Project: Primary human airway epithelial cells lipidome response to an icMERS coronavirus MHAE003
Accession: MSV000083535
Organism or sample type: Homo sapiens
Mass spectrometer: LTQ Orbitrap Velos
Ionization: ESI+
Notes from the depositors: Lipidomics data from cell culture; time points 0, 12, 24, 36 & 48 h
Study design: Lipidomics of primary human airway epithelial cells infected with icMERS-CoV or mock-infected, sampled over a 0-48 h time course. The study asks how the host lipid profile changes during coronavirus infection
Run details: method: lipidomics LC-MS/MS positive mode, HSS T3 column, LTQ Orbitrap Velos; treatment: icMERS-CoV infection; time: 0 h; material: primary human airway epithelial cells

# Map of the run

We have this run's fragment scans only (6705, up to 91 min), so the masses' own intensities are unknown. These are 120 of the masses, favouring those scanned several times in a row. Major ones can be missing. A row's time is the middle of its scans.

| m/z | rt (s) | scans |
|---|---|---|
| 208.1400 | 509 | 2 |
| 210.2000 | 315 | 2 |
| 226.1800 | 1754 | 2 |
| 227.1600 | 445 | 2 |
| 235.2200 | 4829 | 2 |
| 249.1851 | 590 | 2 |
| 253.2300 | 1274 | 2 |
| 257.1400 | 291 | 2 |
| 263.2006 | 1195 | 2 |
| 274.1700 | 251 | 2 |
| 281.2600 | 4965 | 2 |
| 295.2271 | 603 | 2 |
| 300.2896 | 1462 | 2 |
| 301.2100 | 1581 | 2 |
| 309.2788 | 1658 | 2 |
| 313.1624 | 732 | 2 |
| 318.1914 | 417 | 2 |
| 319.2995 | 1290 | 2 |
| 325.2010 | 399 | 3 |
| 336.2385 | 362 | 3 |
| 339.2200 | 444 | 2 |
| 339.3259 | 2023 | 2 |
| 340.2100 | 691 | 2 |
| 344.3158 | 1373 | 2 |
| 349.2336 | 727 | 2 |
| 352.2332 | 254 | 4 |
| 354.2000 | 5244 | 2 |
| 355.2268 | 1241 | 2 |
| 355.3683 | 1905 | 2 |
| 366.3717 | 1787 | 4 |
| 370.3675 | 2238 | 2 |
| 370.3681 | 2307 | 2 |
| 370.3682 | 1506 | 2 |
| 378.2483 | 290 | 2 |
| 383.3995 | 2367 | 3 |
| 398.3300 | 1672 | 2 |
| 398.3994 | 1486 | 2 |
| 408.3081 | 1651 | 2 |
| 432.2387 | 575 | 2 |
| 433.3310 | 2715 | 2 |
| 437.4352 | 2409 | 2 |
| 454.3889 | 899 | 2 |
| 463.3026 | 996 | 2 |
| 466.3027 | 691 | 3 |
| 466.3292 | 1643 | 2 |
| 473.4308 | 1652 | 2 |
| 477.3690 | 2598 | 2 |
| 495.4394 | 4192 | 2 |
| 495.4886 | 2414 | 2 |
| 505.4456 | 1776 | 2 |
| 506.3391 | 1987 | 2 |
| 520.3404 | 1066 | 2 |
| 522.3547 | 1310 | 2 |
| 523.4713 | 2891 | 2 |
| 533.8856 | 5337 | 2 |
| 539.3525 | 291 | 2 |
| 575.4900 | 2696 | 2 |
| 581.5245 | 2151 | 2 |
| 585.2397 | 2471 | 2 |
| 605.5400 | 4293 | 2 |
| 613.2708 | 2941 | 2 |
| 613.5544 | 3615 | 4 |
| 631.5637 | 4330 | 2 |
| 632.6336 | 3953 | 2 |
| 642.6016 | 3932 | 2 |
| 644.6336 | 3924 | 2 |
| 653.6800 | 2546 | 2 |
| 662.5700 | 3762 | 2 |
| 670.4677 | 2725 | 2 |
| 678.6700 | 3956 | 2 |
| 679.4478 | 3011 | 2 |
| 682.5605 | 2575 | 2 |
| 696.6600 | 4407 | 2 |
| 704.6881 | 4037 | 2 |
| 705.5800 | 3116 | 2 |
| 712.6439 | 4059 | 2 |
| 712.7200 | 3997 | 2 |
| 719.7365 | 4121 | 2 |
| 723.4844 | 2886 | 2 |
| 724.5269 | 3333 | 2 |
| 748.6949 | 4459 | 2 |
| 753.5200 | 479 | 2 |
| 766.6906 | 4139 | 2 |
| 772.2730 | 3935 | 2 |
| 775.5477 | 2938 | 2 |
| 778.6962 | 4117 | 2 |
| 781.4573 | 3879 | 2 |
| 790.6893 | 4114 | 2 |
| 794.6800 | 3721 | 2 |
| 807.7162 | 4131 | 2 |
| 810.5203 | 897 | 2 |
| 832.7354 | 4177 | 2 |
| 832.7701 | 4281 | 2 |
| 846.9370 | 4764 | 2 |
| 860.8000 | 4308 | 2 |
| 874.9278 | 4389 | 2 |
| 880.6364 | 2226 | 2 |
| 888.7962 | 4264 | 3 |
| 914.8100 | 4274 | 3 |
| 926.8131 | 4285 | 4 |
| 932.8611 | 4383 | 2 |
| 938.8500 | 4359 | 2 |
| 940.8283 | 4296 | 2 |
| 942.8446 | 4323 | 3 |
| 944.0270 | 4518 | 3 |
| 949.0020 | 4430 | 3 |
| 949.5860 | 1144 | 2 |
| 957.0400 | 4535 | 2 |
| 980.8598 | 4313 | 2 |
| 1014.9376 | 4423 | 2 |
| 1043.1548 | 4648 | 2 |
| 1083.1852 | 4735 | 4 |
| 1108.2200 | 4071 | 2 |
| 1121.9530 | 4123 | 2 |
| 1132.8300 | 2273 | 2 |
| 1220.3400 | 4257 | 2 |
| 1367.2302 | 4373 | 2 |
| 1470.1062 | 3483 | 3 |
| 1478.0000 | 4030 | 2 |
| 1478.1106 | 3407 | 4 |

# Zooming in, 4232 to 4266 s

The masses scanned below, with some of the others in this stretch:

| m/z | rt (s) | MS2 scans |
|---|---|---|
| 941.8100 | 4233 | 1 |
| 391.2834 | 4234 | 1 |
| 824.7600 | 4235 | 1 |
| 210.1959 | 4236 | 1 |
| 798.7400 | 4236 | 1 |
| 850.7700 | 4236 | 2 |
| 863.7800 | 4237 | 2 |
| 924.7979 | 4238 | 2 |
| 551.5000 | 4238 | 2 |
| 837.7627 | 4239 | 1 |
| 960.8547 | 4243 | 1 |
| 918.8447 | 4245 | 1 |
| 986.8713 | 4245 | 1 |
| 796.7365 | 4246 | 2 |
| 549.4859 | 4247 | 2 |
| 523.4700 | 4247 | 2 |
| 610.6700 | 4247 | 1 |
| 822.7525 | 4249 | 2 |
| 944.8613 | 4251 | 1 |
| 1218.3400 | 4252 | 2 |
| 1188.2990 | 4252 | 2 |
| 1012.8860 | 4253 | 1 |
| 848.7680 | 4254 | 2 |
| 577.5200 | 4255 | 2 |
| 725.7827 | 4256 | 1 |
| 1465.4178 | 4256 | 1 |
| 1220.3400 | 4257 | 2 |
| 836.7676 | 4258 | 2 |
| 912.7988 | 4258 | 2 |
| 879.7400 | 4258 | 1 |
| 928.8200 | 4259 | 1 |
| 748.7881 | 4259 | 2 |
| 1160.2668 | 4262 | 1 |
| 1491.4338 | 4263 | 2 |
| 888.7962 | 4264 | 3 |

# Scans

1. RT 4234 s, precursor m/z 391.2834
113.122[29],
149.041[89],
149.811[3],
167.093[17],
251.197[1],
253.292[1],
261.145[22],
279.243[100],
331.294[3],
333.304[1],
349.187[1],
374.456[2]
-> Tentative composition C24H39O4+. This scan alone may not settle the call. Some main peaks are unassigned, so the spectrum may be mixed.

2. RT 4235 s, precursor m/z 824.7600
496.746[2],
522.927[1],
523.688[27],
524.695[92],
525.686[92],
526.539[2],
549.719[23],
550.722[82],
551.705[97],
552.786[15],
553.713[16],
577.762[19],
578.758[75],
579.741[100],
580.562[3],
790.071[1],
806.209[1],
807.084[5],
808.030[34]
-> Tentative composition C51H100NO6+. The selected precursor is its M+2 isotope peak.

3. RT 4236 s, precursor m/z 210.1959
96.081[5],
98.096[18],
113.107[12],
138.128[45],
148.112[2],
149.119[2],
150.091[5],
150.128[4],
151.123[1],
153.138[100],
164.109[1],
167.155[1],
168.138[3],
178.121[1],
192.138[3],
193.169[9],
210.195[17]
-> Ion C12H24N3+, likely [M+H]+ of C12H23N3; structure open.

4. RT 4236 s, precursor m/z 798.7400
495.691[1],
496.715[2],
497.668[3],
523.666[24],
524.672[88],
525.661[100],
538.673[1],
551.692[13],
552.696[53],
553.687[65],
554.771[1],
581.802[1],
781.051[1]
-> Tentative composition C49H98NO6+. The selected precursor is its M+2 isotope peak.

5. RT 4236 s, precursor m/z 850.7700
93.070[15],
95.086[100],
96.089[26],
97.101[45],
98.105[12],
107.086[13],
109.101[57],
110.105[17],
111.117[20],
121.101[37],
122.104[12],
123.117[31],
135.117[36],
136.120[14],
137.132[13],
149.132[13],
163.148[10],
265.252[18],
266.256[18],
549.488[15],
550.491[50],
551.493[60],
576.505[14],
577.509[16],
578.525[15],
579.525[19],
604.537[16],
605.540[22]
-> Low-mass fragments fit 135.117 C10H15+, 121.101 C9H13+, 109.101 C8H13+, 97.101 C7H13+, 95.086 C7H11+.

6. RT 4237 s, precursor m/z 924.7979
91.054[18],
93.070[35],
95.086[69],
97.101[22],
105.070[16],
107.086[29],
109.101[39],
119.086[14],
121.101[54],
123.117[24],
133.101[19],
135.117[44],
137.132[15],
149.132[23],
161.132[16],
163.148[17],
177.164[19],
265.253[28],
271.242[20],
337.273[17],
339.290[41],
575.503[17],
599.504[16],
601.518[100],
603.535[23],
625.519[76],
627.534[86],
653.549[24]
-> [M+NH4]+ of TG 56:6, C59H102O6 (rule-based lipid annotation). Sum composition; the individual chains are not resolved.

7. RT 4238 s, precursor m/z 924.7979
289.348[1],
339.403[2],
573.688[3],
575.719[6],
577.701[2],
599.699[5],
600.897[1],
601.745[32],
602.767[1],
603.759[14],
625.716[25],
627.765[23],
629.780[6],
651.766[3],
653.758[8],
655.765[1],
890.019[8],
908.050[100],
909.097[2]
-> Tentative composition C59H106NO6+. This scan alone may not settle the call. Some main peaks are unassigned, so the spectrum may be mixed.

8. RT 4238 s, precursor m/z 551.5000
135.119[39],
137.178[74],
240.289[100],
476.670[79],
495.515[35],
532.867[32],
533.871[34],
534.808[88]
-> Tentative composition C35H67O4+. This scan alone may not settle the call.

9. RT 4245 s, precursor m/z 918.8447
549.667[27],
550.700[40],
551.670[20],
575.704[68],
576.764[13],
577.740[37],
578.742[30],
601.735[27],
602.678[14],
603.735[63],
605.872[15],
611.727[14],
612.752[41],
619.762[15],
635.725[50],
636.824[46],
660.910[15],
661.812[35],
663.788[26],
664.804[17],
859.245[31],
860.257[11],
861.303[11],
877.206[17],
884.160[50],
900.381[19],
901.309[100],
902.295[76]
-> Tentative composition C58H112NO6+.

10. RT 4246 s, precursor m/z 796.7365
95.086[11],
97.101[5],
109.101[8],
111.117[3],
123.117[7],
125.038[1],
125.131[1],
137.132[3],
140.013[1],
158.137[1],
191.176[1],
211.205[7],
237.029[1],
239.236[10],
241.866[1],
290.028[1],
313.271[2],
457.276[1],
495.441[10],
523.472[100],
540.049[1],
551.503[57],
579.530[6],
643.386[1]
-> Level 3: TG 46:0 | C49H94O6 | [M+NH4]+.

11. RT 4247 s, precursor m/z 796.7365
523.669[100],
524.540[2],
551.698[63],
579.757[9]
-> Tentative composition C49H98NO6+.

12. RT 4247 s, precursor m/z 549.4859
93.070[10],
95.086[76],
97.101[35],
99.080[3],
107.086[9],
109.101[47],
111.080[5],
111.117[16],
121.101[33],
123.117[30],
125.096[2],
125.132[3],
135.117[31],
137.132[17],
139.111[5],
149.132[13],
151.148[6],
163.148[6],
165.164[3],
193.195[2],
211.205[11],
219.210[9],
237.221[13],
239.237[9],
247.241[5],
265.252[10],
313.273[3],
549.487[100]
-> Ion C35H65O4+, likely [M+H-H2O]+ of C35H66O5; structure open. Likely class: Glycerolipids.

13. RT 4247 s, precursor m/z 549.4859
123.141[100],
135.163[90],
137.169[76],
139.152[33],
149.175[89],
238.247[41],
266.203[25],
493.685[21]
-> Composition C35H65O4+; not identified further. This scan alone may not settle the call.

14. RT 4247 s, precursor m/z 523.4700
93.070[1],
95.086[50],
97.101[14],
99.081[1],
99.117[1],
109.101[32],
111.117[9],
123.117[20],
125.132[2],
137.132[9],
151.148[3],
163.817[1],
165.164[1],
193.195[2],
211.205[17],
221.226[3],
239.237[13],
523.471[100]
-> Tentative composition C33H63O4+.

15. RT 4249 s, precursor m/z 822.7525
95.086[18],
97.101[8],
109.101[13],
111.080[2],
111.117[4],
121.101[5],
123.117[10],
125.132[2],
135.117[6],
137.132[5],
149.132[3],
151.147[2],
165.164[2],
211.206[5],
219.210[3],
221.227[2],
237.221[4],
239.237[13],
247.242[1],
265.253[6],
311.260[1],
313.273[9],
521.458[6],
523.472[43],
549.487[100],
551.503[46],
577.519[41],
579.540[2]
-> Lipid: TG 48:1 (C51H96O6, [M+NH4]+). Only the total of carbons and double bonds is known.

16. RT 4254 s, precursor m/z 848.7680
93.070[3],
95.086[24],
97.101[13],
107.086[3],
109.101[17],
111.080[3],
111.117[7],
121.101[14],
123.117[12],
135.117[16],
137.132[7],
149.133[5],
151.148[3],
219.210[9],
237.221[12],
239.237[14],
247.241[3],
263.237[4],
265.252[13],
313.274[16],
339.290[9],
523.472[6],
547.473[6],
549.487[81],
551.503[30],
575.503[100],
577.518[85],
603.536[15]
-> Level 3: TG 50:2 | C53H98O6 | [M+NH4]+. Sum composition; the individual chains are not resolved.

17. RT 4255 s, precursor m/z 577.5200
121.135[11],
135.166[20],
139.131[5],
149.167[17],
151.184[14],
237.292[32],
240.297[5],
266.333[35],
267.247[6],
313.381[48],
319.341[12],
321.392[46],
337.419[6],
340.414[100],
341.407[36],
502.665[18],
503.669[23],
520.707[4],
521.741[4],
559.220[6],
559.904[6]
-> Composition C37H69O4+; not identified further. This scan alone may not settle the call.

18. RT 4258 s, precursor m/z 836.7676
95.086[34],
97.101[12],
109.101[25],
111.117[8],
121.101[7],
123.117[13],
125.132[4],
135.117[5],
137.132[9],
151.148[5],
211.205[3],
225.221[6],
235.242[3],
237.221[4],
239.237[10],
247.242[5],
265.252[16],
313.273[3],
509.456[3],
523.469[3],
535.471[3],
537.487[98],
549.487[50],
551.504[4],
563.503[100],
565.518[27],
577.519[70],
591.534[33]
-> triacylglycerol; TG 49:1; C52H98O6; [M+NH4]+.

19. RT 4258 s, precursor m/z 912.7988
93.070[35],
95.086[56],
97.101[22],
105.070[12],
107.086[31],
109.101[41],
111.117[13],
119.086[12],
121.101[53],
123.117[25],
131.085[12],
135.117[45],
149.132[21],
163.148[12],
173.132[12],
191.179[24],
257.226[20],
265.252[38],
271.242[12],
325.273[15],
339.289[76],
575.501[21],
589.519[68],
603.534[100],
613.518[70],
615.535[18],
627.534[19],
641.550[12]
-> [M+NH4]+ of TG 55:5, C58H102O6 (rule-based lipid annotation).

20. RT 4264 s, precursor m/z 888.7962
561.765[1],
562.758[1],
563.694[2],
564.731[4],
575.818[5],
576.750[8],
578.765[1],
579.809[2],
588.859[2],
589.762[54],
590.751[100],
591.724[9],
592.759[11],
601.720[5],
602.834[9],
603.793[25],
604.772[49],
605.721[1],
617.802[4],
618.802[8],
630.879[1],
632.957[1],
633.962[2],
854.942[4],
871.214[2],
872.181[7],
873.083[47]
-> Composition C56H106NO6+; not identified further. This scan alone may not settle the call.

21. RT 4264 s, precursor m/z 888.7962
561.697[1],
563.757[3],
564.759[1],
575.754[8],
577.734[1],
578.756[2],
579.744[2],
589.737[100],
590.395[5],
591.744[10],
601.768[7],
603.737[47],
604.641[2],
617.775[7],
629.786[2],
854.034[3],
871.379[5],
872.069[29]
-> Composition C56H106NO6+; not identified further. This scan alone may not settle the call. Some main peaks are unassigned, so the spectrum may be mixed.

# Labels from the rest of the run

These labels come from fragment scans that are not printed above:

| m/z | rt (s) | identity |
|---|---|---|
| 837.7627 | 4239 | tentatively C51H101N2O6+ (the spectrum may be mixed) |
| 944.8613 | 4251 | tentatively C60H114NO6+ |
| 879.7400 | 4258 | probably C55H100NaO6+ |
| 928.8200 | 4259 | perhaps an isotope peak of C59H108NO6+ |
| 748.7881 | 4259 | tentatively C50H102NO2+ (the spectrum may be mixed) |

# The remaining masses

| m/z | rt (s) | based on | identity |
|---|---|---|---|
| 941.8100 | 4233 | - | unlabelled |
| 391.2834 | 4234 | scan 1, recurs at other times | tentatively C24H39O4+ (the spectrum may be mixed) (perhaps background, or a peak's tail) |
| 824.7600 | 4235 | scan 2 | perhaps an isotope peak of C51H100NO6+ |
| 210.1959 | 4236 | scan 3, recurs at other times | probably C12H23N3 [M+H]+ (perhaps background, or a peak's tail) |
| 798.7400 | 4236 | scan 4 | perhaps an isotope peak of C49H98NO6+ |
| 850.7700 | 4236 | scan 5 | unlabelled |
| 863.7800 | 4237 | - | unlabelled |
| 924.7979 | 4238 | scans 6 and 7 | TG 56:6, C59H102O6 [M+NH4]+ |
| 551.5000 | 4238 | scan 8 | tentatively C35H67O4+ |
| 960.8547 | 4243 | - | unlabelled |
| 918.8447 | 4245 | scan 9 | tentatively C58H112NO6+ |
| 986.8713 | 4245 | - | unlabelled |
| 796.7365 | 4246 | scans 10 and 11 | TG 46:0, C49H94O6 [M+NH4]+ |
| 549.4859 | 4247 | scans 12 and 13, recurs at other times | probably C35H66O5 [M+H-H2O]+ (perhaps background, or a peak's tail) |
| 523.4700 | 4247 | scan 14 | tentatively C33H63O4+ |
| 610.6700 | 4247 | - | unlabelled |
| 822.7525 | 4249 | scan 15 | TG 48:1, C51H96O6 [M+NH4]+ |
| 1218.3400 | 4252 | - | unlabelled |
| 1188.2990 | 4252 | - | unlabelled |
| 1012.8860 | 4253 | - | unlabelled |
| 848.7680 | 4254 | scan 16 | TG 50:2, C53H98O6 [M+NH4]+ |
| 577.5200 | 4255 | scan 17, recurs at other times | probably C37H69O4+ (perhaps background, or a peak's tail) |
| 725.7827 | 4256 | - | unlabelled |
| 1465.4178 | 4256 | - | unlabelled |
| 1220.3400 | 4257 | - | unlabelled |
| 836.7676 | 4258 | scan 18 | TG 49:1, C52H98O6 [M+NH4]+ |
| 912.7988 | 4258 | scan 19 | TG 55:5, C58H102O6 [M+NH4]+ |
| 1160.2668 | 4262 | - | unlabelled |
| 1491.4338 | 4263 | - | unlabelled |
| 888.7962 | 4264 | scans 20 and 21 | probably C56H106NO6+ |